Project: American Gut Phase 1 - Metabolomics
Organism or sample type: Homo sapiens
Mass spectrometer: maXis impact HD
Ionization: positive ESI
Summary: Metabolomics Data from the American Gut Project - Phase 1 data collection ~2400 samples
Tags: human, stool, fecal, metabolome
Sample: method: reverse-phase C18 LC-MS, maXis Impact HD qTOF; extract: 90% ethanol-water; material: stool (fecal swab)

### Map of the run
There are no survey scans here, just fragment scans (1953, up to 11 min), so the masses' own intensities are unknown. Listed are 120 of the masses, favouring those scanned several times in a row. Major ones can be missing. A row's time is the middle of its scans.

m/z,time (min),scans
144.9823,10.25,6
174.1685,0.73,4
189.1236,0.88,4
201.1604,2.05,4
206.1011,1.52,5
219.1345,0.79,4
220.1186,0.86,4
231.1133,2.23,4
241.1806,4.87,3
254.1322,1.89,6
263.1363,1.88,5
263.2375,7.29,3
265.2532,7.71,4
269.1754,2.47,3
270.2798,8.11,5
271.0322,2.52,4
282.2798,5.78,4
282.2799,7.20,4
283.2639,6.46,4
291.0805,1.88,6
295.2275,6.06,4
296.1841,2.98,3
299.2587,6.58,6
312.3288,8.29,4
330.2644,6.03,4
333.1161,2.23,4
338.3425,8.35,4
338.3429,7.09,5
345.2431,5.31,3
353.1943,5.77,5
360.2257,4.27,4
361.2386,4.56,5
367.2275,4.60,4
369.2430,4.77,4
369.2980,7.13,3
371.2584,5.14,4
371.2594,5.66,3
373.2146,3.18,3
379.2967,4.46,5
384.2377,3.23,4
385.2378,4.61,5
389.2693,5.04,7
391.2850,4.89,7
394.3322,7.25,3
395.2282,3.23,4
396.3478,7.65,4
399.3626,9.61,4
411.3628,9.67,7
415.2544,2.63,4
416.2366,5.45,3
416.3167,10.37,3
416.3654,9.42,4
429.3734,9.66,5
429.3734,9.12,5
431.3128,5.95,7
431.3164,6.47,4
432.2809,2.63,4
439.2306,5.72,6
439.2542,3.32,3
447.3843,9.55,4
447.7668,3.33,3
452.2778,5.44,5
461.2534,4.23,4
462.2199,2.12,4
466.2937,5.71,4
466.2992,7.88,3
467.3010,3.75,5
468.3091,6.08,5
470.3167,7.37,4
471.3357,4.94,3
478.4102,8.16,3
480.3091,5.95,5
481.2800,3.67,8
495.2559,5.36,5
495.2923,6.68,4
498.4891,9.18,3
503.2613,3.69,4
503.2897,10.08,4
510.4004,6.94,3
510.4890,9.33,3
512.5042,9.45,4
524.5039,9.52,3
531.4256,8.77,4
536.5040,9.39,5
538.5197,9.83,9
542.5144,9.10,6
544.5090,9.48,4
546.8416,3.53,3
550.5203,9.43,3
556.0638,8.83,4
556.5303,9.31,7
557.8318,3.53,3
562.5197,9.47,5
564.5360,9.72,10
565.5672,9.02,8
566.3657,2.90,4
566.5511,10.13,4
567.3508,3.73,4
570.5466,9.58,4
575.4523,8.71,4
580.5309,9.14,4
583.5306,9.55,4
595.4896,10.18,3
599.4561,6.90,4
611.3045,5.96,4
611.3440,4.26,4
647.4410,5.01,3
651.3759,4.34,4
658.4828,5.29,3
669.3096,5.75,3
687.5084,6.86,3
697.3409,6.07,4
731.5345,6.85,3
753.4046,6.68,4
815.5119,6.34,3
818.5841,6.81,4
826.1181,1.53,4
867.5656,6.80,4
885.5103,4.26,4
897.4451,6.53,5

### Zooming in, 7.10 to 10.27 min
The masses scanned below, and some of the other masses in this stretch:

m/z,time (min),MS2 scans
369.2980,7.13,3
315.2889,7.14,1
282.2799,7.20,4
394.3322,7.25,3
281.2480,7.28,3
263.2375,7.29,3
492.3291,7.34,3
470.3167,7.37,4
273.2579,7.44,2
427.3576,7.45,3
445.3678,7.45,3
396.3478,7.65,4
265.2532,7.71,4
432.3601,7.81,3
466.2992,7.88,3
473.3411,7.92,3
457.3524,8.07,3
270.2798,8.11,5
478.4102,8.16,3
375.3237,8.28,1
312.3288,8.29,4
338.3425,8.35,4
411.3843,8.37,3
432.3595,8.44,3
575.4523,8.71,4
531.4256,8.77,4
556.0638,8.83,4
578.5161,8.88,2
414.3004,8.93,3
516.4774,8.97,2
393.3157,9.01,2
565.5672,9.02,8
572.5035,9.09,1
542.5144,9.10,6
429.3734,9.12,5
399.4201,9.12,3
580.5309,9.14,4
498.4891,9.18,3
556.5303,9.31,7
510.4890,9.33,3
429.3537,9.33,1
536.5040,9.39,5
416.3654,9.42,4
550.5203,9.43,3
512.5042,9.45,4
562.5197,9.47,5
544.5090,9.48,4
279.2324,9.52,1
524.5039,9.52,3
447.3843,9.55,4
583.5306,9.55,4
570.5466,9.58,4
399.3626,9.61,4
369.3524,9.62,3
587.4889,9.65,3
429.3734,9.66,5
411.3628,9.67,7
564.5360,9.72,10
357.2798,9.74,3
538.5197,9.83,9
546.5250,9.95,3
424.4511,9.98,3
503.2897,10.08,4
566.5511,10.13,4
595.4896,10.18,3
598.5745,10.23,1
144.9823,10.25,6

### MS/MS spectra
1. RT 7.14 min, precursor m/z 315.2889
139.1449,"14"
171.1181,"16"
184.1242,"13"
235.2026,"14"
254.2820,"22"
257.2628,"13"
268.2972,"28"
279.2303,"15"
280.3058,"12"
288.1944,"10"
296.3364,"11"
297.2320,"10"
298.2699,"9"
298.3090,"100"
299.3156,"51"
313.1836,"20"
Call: Best ion formula, uncertain: C19H39O3+. A better scan would help confirm this. Some main peaks are unassigned, so the spectrum may be mixed.

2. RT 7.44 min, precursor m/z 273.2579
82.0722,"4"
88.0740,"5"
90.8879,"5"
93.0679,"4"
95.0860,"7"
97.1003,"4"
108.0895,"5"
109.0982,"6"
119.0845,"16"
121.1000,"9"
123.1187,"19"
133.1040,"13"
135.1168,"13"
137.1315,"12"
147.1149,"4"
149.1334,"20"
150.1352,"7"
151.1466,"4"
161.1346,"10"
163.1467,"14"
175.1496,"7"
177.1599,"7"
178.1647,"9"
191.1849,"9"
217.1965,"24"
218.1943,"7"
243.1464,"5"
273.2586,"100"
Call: Composition C20H33+; not identified further.

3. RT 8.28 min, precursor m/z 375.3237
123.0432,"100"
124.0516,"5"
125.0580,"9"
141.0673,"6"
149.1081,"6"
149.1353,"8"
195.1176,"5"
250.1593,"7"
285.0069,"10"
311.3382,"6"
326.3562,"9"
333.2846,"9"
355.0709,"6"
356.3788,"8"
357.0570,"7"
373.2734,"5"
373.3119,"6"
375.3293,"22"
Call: Best ion formula, uncertain: C23H44NaO2+. Another ion of the same compound would help confirm this.

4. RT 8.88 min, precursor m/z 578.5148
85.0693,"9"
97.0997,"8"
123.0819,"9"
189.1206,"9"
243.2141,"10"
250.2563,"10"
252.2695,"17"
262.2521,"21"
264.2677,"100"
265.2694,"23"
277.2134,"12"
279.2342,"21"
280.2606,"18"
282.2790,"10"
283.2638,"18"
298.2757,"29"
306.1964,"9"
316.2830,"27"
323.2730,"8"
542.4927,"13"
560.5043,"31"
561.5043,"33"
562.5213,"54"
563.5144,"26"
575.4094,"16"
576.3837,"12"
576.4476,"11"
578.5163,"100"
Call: Likely the lipid Cer 36:3;O3 (C36H67NO4, [M+H]+).

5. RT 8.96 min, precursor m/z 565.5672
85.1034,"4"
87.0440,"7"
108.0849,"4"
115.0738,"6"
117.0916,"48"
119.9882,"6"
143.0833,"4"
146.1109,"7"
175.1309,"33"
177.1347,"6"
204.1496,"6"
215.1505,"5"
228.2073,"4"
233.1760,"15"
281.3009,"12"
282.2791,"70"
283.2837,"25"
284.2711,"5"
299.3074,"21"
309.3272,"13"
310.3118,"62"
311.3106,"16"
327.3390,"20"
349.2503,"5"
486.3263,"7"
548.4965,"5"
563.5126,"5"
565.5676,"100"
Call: [M+H]+ of C36H72N2O2; probably N-[2-(hexadecanoylamino)ethyl]octadecanamide, CCCCCCCCCCCCCCCCCC(=O)NCCNC(=O)CCCCCCCCCCCCCCC or a near isomer. (p = 0.76). Likely class: Fatty Acyls.
Peak assignments: 87.0440 C4H7O2+ | 117.0916 C6H13O2+ | 282.2791 C18H36NO+ | 309.3272 C20H41N2+ | 310.3118 C20H40NO+ | 565.5676 precursor

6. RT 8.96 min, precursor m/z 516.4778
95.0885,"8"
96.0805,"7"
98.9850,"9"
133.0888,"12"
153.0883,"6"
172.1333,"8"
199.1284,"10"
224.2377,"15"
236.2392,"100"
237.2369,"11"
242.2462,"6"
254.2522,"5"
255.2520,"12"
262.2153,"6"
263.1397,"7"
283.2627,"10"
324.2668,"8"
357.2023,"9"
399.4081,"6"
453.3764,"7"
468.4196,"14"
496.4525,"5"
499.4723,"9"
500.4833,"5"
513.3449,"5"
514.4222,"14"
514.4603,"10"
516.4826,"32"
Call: Best ion formula, uncertain: C34H62NO2+.

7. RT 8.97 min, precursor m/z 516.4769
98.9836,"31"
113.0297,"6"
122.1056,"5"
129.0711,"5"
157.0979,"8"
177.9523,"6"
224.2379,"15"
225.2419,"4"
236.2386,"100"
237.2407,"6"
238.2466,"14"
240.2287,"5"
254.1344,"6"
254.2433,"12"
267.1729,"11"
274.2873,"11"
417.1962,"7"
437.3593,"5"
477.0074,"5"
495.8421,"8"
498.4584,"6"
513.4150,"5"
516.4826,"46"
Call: Best ion formula, uncertain: C34H62NO2+.

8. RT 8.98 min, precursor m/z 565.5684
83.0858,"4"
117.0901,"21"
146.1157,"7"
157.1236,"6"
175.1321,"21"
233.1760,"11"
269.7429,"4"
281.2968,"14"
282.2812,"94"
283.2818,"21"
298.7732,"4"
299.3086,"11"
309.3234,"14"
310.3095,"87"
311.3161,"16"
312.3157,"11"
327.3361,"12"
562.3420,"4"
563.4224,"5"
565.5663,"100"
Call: Best ion formula, uncertain: C36H73N2O2+. A better scan would help confirm this.

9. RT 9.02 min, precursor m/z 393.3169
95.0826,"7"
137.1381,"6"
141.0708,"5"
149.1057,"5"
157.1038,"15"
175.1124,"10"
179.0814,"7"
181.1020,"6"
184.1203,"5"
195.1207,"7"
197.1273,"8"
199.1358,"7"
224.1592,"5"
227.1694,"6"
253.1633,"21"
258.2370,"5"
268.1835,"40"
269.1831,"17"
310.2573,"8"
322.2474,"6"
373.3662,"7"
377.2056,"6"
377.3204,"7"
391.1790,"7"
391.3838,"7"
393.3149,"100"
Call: Best ion formula, uncertain: C28H41O+. A better scan would help confirm this.

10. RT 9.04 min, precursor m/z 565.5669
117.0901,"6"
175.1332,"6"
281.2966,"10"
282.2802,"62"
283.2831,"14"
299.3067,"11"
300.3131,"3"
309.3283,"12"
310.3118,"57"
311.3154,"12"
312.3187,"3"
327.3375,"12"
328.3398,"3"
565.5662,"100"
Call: [M+H]+ of C36H72N2O2; probably N-[2-(hexadecanoylamino)ethyl]octadecanamide, CCCCCCCCCCCCCCCCCC(=O)NCCNC(=O)CCCCCCCCCCCCCCC or a near isomer. (p = 0.73). Likely class: Fatty Acyls.
Peak assignments: 117.0901 C6H13O2+ | 282.2802 C18H36NO+ | 299.3067 C18H39N2O+ | 310.3118 C20H40NO+ | 327.3375 C20H43N2O+ | 565.5662 precursor

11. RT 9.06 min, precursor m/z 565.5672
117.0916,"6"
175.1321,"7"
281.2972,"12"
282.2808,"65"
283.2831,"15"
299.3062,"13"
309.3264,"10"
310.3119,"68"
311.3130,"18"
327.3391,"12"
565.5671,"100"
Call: Composition C36H73N2O2+; not identified further. A better scan would help confirm this.

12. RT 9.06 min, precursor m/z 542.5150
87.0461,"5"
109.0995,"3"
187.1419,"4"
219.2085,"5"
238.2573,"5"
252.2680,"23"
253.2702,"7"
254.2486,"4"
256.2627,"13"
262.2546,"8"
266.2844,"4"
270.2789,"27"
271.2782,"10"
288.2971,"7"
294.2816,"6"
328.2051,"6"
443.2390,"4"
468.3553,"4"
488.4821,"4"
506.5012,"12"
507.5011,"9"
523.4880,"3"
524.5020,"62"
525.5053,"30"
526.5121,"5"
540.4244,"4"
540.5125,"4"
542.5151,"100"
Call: Likely formula C33H67NO4 ([M+H]+, ion C33H68NO4+). A better scan would help confirm this. (p = 0.88).
Peak assignments: 252.2680 C17H34N+ | 254.2486 C16H32NO+ | 256.2627 C16H34NO+ | 266.2844 C18H36N+ | 270.2789 C17H36NO+ | 488.4821 C33H62NO+ loss of 3 H2O | 524.5020 C33H66NO3+ loss of H2O | 542.5151 precursor

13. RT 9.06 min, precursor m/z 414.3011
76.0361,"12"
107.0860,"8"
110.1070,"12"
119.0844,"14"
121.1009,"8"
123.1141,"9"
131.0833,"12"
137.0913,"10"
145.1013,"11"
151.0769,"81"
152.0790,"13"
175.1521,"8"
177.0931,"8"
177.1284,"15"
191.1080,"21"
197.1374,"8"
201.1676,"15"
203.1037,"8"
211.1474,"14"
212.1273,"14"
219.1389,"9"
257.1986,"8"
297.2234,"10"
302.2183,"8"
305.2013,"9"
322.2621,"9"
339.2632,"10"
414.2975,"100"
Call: Small ions: 145.1013 C11H13+, 121.1009 C9H13+, 107.0860 C8H11+. Formula: undetermined. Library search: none.

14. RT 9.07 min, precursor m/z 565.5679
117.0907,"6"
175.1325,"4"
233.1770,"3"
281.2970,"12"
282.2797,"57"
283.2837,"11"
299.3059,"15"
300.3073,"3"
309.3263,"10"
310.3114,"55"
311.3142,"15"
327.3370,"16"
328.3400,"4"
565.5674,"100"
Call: [M+H]+ of C36H72N2O2; probably N-[2-(hexadecanoylamino)ethyl]octadecanamide, CCCCCCCCCCCCCCCCCC(=O)NCCNC(=O)CCCCCCCCCCCCCCC or a near isomer. (p = 0.73). Likely class: Fatty Acyls.
Peak assignments: 117.0907 C6H13O2+ | 282.2797 C18H36NO+ | 299.3059 C18H39N2O+ | 309.3263 C20H41N2+ | 310.3114 C20H40NO+ | 327.3370 C20H43N2O+ | 565.5674 precursor

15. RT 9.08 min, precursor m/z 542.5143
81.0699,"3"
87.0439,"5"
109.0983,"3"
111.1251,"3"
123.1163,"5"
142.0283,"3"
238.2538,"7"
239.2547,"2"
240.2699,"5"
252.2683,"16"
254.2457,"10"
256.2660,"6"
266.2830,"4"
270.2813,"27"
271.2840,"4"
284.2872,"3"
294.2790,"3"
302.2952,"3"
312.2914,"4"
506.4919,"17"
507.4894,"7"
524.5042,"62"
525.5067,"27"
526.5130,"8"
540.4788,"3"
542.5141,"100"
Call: Likely formula C33H67NO4 ([M+H]+, ion C33H68NO4+). A better scan would help confirm this. (p = 0.88).
Peak assignments: 81.0699 C6H9+ | 87.0439 C4H7O2+ | 123.1163 C9H15+ | 238.2538 C16H32N+ | 252.2683 C17H34N+ | 294.2790 C19H36NO+ | 506.4919 C33H64NO2+ loss of 2 H2O | 524.5042 C33H66NO3+ loss of H2O | 542.5141 precursor

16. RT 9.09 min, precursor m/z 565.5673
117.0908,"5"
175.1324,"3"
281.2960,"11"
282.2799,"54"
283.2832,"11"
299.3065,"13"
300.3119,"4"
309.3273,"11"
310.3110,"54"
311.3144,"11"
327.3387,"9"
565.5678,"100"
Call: [M+H]+ of C36H72N2O2; probably N-[2-(hexadecanoylamino)ethyl]octadecanamide, CCCCCCCCCCCCCCCCCC(=O)NCCNC(=O)CCCCCCCCCCCCCCC or a near isomer. (p = 0.73). Likely class: Fatty Acyls.
Peak assignments: 117.0908 C6H13O2+ | 281.2960 C18H37N2+ | 282.2799 C18H36NO+ | 299.3065 C18H39N2O+ | 309.3273 C20H41N2+ | 310.3110 C20H40NO+ | 565.5678 precursor

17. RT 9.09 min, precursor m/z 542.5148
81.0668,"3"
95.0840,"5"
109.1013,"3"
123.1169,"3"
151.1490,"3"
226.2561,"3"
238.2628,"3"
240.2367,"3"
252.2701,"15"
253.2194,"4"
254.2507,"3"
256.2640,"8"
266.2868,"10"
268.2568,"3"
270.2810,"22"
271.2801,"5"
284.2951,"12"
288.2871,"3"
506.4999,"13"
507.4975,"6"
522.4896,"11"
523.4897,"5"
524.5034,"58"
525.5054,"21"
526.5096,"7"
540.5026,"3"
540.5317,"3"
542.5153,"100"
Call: Composition C33H68NO4+; not identified further. A better scan would help confirm this.

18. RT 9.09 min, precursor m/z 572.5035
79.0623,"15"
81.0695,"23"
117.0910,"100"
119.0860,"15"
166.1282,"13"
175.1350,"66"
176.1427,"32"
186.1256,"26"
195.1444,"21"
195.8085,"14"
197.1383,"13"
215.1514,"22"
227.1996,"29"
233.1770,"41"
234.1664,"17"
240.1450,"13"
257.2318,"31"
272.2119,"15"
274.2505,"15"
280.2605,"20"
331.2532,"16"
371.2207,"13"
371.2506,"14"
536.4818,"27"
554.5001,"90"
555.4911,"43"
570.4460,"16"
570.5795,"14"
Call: Precursor loses 2 H2O to 536.4818. Small ions: 119.0860 C9H11+, 117.0910 C6H13O2+, 81.0695 C6H9+. Formula: undetermined. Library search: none.

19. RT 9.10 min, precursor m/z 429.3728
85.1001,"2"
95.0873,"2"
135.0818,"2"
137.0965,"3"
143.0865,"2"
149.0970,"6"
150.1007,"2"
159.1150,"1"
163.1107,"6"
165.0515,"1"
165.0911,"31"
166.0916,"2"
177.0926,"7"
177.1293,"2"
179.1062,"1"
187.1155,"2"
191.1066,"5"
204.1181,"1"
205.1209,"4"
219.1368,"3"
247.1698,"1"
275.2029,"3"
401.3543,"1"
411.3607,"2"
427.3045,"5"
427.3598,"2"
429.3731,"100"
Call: Composition C29H49O2+; not identified further. A better scan would help confirm this. (p = 0.97).
Peak assignments: 137.0965 C9H13O+ | 143.0865 C11H11+ | 149.0970 C10H13O+ | 165.0911 C10H13O2+ | 179.1062 C11H15O2+ | 191.1066 C12H15O2+ | 247.1698 C16H23O2+ loss of C13H26 | 411.3607 C29H47O+ loss of H2O | 429.3731 precursor

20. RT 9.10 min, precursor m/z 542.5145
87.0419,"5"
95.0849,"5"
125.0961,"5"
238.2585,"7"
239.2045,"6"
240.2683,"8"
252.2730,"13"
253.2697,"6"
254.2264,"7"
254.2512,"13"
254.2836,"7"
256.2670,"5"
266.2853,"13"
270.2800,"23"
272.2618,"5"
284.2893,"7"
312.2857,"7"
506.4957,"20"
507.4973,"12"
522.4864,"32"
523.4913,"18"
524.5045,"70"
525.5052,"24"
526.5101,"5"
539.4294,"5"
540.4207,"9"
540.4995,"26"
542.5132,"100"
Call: Composition C33H68NO4+; not identified further. A better scan would help confirm this.

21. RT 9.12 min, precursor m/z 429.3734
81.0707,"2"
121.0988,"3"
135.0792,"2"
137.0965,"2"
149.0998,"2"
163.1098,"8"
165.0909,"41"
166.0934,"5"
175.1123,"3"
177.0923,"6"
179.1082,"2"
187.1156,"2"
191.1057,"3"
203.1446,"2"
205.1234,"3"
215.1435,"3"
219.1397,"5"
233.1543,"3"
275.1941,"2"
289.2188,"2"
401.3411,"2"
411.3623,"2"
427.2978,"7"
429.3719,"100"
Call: Composition C29H49O2+; not identified further. A better scan would help confirm this. (p = 0.97).
Peak assignments: 81.0707 C6H9+ | 137.0965 C9H13O+ | 165.0909 C10H13O2+ | 175.1123 C12H15O+ | 205.1234 C13H17O2+ | 215.1435 C15H19O+ | 233.1543 C15H21O2+ loss of C14H28 | 401.3411 C27H45O2+ loss of C2H4 | 411.3623 C29H47O+ loss of H2O | 429.3719 precursor

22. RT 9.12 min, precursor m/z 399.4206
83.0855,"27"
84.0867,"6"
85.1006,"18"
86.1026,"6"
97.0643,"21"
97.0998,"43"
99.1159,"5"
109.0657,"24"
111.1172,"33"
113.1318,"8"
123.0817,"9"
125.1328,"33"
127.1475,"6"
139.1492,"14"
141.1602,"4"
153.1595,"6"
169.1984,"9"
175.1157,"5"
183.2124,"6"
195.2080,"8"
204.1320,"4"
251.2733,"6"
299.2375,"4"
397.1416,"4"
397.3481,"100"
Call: Composition C26H55O2+; not identified further. A better scan would help confirm this.

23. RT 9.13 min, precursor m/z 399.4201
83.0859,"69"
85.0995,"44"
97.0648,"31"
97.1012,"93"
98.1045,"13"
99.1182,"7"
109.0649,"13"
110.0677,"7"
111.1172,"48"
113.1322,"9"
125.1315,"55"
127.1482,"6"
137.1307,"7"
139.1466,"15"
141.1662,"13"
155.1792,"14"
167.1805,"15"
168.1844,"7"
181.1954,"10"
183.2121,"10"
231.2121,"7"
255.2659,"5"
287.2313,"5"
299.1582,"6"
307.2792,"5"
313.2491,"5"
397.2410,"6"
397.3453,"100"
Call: Small ions: 155.1792 C11H23+, 127.1482 C9H19+, 113.1322 C8H17+, 111.1172 C8H15+, 109.0649 C7H9O+, 97.1012 C7H13+, 97.0648 C6H9O+, 83.0859 C6H11+. Formula: undetermined. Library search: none.

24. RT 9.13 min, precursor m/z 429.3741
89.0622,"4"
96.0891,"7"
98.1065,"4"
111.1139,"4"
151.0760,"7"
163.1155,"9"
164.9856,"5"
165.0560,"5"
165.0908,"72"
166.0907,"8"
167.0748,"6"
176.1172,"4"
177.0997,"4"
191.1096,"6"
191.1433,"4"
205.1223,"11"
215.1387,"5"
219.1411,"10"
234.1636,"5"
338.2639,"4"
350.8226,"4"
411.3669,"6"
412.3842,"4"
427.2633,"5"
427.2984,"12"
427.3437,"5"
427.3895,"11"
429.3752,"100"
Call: Best ion formula, uncertain: C29H49O2+. (p = 0.55).
Peak assignments: 151.0760 C9H11O2+ | 165.0908 C10H13O2+ | 191.1433 C13H19O+ | 205.1223 C13H17O2+ | 429.3752 precursor

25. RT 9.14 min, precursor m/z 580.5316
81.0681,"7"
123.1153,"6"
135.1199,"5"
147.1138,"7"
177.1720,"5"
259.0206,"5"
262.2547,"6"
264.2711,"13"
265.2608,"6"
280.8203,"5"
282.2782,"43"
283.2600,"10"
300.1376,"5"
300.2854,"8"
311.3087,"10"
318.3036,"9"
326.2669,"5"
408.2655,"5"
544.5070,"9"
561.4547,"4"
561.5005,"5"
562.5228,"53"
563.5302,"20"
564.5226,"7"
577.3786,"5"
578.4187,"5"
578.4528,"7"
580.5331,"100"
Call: Composition C36H70NO4+; not identified further.

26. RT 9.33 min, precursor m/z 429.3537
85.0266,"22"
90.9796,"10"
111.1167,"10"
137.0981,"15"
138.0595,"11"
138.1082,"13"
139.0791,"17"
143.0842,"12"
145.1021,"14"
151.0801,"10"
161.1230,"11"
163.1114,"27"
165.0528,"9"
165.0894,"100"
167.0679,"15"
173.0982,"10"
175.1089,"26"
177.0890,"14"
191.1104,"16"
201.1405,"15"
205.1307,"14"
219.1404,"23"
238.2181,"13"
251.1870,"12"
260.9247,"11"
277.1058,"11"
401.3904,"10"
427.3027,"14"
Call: Small ions: 111.1167 C8H15+. Formula: undetermined. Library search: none.

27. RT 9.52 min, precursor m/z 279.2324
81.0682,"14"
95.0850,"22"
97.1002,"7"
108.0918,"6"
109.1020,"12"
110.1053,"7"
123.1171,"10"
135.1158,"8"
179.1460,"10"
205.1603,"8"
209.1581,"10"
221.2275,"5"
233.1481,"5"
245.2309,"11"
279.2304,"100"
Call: Likely formula C18H30O2 ([M+H]+, ion C18H31O2+).

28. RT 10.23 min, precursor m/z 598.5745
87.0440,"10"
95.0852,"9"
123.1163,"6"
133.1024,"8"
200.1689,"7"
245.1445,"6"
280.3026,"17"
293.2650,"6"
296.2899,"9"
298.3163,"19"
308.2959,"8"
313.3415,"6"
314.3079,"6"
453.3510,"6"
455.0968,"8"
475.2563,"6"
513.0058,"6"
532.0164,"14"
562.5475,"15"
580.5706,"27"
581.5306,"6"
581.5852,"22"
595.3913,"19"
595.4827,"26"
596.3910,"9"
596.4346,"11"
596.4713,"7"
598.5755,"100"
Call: Small ions: 123.1163 C9H15+, 95.0852 C7H11+, 87.0440 C4H7O2+. Formula: undetermined. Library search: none.

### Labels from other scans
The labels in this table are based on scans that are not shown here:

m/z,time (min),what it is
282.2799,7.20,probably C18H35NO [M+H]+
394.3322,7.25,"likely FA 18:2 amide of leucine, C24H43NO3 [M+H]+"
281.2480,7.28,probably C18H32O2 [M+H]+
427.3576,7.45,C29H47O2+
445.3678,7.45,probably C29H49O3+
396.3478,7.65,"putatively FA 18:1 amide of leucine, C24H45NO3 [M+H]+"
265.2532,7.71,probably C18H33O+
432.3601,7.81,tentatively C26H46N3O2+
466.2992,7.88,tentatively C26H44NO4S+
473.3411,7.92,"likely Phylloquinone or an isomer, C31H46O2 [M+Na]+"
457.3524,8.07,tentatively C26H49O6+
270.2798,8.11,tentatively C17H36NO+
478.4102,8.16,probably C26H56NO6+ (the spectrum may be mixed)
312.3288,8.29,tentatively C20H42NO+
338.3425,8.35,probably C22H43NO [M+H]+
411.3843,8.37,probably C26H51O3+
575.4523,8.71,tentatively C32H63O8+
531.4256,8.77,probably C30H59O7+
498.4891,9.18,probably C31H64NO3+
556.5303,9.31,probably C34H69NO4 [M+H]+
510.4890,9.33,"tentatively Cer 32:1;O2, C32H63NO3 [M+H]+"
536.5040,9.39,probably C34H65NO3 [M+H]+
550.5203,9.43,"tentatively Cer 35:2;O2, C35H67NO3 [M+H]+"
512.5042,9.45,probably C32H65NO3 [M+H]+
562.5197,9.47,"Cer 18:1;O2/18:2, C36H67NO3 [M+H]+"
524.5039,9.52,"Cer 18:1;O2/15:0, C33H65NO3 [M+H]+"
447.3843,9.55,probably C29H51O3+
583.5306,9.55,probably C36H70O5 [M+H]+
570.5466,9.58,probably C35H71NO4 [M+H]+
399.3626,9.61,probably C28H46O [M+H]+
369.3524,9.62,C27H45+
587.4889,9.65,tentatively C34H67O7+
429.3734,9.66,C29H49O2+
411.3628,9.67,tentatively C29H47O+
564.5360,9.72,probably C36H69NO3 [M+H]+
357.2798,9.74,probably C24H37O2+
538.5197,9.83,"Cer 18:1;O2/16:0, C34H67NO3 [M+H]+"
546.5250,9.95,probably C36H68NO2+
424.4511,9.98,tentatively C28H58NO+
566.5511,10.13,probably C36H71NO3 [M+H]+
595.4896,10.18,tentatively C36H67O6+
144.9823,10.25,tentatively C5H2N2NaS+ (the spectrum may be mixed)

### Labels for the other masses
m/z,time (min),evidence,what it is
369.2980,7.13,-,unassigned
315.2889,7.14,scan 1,tentatively C19H39O3+ (the spectrum may be mixed)
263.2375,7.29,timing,probably [M+H-H2O]+ of the molecule that gives 281.2480 (C18H32O2)
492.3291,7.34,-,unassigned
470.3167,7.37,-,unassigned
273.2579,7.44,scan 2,probably C20H33+
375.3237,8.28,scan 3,tentatively C23H44NaO2+
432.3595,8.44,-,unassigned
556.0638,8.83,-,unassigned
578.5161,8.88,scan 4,"likely Cer 36:3;O3, C36H67NO4 [M+H]+"
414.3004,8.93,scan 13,unassigned
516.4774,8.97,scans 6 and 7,tentatively C34H62NO2+
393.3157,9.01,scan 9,tentatively C28H41O+
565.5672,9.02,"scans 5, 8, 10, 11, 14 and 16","likely N-[2-(hexadecanoylamino)ethyl]octadecanamide or an isomer, C36H72N2O2 [M+H]+, usually a lab contaminant"
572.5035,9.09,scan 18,unassigned
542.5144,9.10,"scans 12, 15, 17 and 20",probably C33H67NO4 [M+H]+
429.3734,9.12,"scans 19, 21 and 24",probably C29H49O2+
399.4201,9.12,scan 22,probably C26H55O2+
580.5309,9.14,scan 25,probably C36H70NO4+
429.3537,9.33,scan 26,unassigned
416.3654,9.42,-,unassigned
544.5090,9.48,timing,probably [M+H-H2O]+ of the molecule that gives 562.5197 (Cer 18:1;O2/18:2)
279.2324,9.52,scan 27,probably C18H30O2 [M+H]+
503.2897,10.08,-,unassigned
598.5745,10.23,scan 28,unassigned

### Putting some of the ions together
- At 7.28 min, 2 masses probably come from one molecule, C18H32O2: 281.2480 [M+H]+ and 263.2375 [M+H-H2O]+.
- At 9.47 min, 2 masses probably come from one molecule, Cer 18:1;O2/18:2 (C36H67NO3): 562.5197 [M+H]+ and 544.5090 [M+H-H2O]+.